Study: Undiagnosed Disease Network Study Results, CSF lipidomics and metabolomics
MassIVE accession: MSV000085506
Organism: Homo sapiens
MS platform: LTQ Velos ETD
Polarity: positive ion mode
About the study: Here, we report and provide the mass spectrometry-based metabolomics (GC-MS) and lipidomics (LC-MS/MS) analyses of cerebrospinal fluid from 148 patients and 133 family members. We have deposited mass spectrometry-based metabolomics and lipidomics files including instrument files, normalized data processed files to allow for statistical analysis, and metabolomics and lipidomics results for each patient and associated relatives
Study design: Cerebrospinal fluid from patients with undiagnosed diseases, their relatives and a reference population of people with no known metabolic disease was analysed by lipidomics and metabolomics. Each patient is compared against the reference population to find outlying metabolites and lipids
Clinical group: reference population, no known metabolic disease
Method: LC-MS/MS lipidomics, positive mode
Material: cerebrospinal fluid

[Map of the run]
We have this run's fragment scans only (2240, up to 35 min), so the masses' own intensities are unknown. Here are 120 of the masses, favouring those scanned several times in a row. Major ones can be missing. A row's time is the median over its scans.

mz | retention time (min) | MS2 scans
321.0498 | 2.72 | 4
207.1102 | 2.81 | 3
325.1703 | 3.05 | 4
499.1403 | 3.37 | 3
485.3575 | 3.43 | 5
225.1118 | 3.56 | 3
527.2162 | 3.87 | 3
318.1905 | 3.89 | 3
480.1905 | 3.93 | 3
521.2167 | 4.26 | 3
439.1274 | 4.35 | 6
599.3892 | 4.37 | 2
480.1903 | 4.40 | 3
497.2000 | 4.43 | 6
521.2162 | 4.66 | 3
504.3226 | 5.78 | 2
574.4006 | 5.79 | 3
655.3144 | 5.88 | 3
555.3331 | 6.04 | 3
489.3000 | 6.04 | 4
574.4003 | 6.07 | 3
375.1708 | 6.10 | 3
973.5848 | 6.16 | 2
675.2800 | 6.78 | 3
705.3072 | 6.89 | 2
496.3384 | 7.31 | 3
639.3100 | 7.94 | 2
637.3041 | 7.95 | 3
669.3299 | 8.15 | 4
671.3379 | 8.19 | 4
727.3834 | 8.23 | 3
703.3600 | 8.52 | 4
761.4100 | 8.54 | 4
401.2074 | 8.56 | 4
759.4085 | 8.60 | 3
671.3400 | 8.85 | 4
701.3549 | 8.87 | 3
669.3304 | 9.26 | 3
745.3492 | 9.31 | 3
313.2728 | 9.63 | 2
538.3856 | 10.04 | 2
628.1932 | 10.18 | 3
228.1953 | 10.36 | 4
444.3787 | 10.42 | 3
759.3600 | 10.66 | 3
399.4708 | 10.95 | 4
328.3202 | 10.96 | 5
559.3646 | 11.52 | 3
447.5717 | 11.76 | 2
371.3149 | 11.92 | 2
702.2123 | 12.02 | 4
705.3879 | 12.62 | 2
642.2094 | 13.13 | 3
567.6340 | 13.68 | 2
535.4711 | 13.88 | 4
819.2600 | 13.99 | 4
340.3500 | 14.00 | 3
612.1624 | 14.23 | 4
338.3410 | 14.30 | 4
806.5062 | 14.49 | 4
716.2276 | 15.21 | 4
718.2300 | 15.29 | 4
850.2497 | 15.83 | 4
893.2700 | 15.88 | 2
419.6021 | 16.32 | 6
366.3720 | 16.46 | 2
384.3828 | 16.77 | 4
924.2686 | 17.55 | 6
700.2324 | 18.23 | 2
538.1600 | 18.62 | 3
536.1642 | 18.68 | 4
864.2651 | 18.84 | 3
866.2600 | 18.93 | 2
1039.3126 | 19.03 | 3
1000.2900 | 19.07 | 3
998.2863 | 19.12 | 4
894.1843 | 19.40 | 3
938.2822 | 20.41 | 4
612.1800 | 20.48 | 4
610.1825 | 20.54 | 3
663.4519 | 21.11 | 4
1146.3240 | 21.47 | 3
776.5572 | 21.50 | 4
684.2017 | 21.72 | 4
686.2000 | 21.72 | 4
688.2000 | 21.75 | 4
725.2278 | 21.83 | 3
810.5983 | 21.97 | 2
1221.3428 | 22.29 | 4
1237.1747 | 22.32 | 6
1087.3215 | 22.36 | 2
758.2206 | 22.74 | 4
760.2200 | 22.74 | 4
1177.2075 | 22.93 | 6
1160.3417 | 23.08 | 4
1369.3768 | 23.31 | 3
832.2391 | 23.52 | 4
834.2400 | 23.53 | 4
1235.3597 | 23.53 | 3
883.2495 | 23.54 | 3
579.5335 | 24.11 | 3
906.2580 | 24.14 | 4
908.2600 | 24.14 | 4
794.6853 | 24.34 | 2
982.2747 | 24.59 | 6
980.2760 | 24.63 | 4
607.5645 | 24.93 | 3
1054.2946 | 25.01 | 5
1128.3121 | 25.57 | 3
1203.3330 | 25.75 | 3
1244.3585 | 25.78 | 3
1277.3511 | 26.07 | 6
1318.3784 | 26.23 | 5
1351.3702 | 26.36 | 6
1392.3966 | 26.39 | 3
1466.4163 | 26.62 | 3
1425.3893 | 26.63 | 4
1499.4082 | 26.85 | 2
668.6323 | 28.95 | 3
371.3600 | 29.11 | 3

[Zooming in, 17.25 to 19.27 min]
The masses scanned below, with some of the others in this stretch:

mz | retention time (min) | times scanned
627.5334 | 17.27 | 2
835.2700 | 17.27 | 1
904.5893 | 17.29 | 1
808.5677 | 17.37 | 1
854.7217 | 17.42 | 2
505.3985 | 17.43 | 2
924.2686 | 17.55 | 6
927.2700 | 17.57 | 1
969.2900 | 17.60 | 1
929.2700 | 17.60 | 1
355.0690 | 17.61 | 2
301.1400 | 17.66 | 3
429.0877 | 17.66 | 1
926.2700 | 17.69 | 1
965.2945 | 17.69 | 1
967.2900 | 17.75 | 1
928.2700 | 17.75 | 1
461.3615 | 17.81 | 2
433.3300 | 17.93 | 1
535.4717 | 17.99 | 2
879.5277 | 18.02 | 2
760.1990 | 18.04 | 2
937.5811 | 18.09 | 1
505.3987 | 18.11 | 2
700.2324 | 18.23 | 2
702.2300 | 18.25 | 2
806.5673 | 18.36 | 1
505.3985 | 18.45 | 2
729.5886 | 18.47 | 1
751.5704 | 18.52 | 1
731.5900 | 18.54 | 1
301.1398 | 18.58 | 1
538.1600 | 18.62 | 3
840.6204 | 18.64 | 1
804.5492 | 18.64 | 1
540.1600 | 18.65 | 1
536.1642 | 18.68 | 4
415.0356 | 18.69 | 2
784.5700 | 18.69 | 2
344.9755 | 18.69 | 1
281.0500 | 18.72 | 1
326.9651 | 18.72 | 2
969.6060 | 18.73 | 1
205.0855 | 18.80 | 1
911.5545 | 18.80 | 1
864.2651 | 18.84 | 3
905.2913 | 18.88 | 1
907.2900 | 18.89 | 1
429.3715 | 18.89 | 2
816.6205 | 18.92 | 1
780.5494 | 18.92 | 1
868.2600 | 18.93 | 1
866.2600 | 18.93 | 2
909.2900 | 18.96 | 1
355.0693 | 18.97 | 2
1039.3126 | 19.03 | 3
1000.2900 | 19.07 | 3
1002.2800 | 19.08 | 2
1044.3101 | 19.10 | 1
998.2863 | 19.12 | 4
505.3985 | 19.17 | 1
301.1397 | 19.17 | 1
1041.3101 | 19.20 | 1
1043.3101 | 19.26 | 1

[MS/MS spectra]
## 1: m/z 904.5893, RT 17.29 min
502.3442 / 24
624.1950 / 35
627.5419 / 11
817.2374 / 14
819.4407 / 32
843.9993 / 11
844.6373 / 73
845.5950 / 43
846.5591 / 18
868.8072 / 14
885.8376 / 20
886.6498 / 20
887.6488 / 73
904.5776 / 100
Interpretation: Tentative composition C47H87NO13P+. Much of the strong signal is not assigned to this ion.

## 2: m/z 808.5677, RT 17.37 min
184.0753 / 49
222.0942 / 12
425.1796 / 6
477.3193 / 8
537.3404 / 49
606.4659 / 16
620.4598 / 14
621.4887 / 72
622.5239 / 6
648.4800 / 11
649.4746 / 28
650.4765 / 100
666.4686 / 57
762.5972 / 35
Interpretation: Tentative composition C42H83NO11P+.
Peak assignments: 184.0753 C12H10NO+; 622.5239 C34H72NO8+; 650.4765 C34H69NO8P+; 666.4686 C34H69NO9P+
Chance of each structure for C42H82NO11P [M+H]+: CCCCCCCCCCCCCCCC(=O)OCC(COP(=O)([O-])OCC[N+](C)(C)C)OC(=O)CCCCCCCC1OOC(CCCCCCCC)O1 0.22; something else 0.78

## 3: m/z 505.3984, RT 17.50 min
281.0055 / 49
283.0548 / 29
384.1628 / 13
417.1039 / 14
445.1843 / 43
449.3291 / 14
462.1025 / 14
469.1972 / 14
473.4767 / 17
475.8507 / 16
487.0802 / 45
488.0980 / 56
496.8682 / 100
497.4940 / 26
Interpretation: Tentative composition C30H53N2O4+. A better scan would help confirm this. Much of the strong signal is not assigned to this ion.

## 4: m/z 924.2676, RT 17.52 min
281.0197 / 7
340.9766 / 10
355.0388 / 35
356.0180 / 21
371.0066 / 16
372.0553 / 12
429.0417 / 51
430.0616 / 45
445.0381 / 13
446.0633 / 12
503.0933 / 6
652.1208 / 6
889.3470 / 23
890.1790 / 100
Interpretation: Reads as siloxane background ion. A better scan would help confirm this.

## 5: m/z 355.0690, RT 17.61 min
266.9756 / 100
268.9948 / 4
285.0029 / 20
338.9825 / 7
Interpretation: Reads as siloxane background ion. A better scan would help confirm this.

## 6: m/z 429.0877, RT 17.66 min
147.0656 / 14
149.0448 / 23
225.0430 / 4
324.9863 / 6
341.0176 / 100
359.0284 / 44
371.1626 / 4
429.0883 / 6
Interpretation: Reads as siloxane background ion.

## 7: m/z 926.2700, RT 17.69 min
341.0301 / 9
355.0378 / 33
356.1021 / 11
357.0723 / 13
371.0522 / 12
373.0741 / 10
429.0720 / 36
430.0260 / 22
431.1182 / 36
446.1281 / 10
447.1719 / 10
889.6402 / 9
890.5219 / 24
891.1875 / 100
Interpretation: Reads as siloxane background ion. A better scan would help confirm this.

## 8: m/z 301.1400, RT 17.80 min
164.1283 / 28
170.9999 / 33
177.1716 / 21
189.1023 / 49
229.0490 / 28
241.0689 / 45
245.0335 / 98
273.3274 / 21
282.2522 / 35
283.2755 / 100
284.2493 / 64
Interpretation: The ion is C16H22NaO4+. Another ion of the same compound would help confirm this.

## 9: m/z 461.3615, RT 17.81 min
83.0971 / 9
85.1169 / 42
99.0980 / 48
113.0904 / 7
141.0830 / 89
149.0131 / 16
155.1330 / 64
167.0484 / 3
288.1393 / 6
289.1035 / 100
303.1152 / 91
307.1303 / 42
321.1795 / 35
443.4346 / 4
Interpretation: The ion is C29H49O4+. A better scan would help confirm this. Much of the strong signal is not assigned to this ion.

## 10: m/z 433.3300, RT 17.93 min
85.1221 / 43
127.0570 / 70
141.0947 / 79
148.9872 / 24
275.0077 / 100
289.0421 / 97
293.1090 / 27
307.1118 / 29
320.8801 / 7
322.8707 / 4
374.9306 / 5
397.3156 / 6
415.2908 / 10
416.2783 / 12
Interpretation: Tentative composition C27H45O4+. A better scan would help confirm this. Much of the strong signal is not assigned to this ion.

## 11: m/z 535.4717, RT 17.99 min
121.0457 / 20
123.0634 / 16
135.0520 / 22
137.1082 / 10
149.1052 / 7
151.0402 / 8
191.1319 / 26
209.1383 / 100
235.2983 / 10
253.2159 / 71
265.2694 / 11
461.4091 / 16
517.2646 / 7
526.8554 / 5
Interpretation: The ion is C34H63O4+. A better scan would help confirm this.

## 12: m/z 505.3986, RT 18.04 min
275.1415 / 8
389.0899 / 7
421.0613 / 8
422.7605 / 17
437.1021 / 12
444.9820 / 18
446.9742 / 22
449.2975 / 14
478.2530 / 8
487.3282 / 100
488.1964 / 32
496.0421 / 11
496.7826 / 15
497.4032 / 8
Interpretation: Tentative composition C30H53N2O4+. A better scan would help confirm this. Much of the strong signal is not assigned to this ion.

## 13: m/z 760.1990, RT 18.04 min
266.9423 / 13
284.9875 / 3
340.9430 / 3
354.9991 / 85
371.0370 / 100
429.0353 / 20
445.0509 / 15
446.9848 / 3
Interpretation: Reads as siloxane background ion. A better scan would help confirm this.

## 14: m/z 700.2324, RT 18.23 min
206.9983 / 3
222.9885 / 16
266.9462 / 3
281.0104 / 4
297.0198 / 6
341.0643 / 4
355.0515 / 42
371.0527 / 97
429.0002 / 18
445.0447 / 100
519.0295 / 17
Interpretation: Reads as siloxane background ion. A better scan would help confirm this.

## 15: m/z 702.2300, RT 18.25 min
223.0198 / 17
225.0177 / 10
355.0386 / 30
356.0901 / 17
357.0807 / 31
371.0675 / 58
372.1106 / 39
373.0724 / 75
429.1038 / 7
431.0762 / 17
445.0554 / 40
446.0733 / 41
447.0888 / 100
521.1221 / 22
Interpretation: Reads as siloxane background ion. A better scan would help confirm this.

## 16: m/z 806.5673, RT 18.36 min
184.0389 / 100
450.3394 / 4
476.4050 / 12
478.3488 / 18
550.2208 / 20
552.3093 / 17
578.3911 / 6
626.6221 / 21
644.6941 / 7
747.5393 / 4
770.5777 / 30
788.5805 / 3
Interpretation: Probably PC 38:6, C46H80NO8P, as [M+H]+.
Peak assignments: 184.0389 C11H6NO2+; 552.3093 C29H47NO7P+; 626.6221 C43H80NO+

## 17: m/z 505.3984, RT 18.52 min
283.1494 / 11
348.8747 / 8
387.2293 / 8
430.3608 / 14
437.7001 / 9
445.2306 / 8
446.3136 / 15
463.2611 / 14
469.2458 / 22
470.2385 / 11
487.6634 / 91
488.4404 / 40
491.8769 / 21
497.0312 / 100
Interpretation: Tentative composition C30H53N2O4+. A better scan would help confirm this.

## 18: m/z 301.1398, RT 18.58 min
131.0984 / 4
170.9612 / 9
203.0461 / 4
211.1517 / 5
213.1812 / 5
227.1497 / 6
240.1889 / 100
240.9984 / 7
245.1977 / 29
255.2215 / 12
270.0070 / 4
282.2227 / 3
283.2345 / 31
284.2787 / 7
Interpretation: The ion is C16H22NaO4+. Another ion of the same compound would help confirm this.

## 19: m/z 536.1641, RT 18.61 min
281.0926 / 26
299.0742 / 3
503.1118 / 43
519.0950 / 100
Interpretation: Reads as siloxane background ion. A better scan would help confirm this.

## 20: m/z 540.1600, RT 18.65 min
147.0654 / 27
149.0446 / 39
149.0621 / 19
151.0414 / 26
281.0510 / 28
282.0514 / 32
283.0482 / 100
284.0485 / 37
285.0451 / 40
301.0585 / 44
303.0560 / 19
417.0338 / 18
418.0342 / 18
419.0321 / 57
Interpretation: Small ions: 149.0446 C5H9O5+, 147.0654 C6H11O4+.

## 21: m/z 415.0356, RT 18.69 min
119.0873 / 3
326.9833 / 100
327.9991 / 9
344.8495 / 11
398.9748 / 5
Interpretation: Reads as inorganic or metal-containing ion. A better scan would help confirm this.

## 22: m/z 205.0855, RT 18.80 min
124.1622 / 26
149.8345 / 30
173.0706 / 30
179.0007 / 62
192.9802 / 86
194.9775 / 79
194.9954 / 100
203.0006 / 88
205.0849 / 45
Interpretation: Tentative composition C12H13O3+. A better scan would help confirm this.

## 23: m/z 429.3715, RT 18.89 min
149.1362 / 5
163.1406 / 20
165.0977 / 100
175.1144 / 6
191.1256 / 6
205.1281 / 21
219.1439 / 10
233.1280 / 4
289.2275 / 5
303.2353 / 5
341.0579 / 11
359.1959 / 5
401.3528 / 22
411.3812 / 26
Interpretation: Tentative composition C29H49O2+. A better scan would help confirm this. Much of the strong signal is not assigned to this ion.

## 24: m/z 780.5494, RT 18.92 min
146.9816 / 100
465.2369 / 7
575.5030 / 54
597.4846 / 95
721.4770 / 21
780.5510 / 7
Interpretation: Ion C42H80NNaO8P+, likely [M+Na]+ of C42H80NO8P; structure open. Class: Glycerophospholipids.
Peak assignments: 146.9816 C2H5NaO4P+; 465.2369 C23H39NaO6P+; 575.5030 C37H67O4+; 721.4770 C39H71NaO8P+ (C3H9N lost); 780.5510 C42H80NNaO8P+ precursor

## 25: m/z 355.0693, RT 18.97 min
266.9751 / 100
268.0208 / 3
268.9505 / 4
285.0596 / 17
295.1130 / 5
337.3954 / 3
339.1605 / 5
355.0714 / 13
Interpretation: Reads as inorganic or metal-containing ion. A better scan would help confirm this.

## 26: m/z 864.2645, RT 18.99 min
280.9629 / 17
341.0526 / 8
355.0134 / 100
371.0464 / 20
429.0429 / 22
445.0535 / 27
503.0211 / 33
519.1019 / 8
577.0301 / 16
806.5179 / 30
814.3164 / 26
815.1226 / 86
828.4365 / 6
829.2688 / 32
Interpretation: Reads as siloxane background ion. A better scan would help confirm this.

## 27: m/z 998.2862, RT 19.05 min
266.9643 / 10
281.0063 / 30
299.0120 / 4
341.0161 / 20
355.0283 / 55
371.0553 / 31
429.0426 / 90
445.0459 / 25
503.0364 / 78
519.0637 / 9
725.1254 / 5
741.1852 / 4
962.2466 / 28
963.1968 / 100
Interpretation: Reads as siloxane background ion. A better scan would help confirm this.

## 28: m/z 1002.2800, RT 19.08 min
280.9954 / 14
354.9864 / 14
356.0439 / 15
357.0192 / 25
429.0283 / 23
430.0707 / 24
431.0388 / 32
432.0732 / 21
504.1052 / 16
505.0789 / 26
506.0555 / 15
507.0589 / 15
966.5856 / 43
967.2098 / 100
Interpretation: Reads as siloxane background ion. A better scan would help confirm this.

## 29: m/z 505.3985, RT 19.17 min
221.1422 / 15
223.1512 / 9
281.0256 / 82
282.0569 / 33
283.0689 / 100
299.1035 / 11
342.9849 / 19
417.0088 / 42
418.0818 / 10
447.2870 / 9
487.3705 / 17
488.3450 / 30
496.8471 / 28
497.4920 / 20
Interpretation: Tentative composition C30H53N2O4+. A better scan would help confirm this. Much of the strong signal is not assigned to this ion.

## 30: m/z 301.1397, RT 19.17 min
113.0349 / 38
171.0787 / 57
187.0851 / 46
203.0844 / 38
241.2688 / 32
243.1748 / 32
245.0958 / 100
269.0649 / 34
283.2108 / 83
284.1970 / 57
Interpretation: The ion is C16H22NaO4+. Another ion of the same compound would help confirm this.

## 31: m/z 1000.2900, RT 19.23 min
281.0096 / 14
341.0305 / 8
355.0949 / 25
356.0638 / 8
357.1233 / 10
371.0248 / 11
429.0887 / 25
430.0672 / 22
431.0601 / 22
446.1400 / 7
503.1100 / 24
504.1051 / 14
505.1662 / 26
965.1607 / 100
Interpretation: Reads as siloxane background ion. A better scan would help confirm this.

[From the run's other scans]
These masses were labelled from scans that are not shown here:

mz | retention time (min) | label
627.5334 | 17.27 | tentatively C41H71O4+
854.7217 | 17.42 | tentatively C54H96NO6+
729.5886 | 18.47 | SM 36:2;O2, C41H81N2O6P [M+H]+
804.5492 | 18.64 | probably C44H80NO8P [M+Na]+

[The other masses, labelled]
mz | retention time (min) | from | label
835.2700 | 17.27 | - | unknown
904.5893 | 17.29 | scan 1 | tentatively C47H87NO13P+ (the spectrum may be mixed)
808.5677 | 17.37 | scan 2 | tentatively C42H83NO11P+
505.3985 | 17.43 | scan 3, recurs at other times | tentatively C30H53N2O4+ (the spectrum may be mixed) (perhaps background, or a peak's tail)
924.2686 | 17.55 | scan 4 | probably a siloxane background ion
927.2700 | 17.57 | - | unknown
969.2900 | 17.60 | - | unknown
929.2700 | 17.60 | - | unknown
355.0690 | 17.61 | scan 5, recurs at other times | probably a siloxane background ion (perhaps background, or a peak's tail)
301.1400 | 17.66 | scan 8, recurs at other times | probably C16H22NaO4+ (perhaps background, or a peak's tail)
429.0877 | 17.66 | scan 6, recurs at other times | probably a siloxane background ion (perhaps background, or a peak's tail)
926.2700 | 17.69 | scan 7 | probably a siloxane background ion
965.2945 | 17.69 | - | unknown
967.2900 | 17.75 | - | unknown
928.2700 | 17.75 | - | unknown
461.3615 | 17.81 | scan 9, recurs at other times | probably C29H49O4+ (the spectrum may be mixed) (perhaps background, or a peak's tail)
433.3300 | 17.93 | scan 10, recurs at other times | tentatively C27H45O4+ (the spectrum may be mixed) (perhaps background, or a peak's tail)
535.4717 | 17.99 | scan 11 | probably C34H63O4+
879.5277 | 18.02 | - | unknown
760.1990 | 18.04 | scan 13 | probably a siloxane background ion
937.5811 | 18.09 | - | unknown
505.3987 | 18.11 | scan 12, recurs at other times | tentatively C30H53N2O4+ (the spectrum may be mixed) (perhaps background, or a peak's tail)
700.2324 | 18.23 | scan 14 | probably a siloxane background ion
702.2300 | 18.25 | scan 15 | probably a siloxane background ion
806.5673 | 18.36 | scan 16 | likely PC 38:6, C46H80NO8P [M+H]+
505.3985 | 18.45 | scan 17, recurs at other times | tentatively C30H53N2O4+ (perhaps background, or a peak's tail)
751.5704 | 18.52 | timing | probably [M+Na]+ of the molecule that gives 729.5886 (SM 36:2;O2)
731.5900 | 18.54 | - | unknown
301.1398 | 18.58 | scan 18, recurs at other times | probably C16H22NaO4+ (perhaps background, or a peak's tail)
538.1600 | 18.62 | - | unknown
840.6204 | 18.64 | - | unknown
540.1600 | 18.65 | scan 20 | unknown
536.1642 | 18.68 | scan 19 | probably a siloxane background ion
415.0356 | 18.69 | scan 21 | probably an inorganic or metal-containing ion
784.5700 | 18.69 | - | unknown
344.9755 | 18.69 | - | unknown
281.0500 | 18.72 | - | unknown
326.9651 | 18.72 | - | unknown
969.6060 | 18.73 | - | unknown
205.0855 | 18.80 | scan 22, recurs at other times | tentatively C12H13O3+ (perhaps background, or a peak's tail)
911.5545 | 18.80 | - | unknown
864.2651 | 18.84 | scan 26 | probably a siloxane background ion
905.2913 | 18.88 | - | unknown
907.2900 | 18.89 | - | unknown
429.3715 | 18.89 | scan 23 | tentatively C29H49O2+ (the spectrum may be mixed)
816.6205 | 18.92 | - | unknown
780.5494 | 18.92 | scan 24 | probably C42H80NO8P [M+Na]+
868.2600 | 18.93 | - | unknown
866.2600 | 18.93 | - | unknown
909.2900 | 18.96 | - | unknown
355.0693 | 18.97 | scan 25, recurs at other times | probably an inorganic or metal-containing ion (perhaps background, or a peak's tail)
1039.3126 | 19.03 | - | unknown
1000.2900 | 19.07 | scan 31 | probably a siloxane background ion
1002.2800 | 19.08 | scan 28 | probably a siloxane background ion
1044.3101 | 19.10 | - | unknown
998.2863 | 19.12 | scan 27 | probably a siloxane background ion
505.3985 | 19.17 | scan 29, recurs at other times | tentatively C30H53N2O4+ (the spectrum may be mixed) (perhaps background, or a peak's tail)
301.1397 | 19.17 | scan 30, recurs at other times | probably C16H22NaO4+ (perhaps background, or a peak's tail)
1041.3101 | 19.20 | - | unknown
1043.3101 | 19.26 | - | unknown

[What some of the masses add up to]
- At 18.47 min, 2 masses probably come from one molecule, SM 36:2;O2 (C41H81N2O6P): 729.5886 [M+H]+ and 751.5704 [M+Na]+.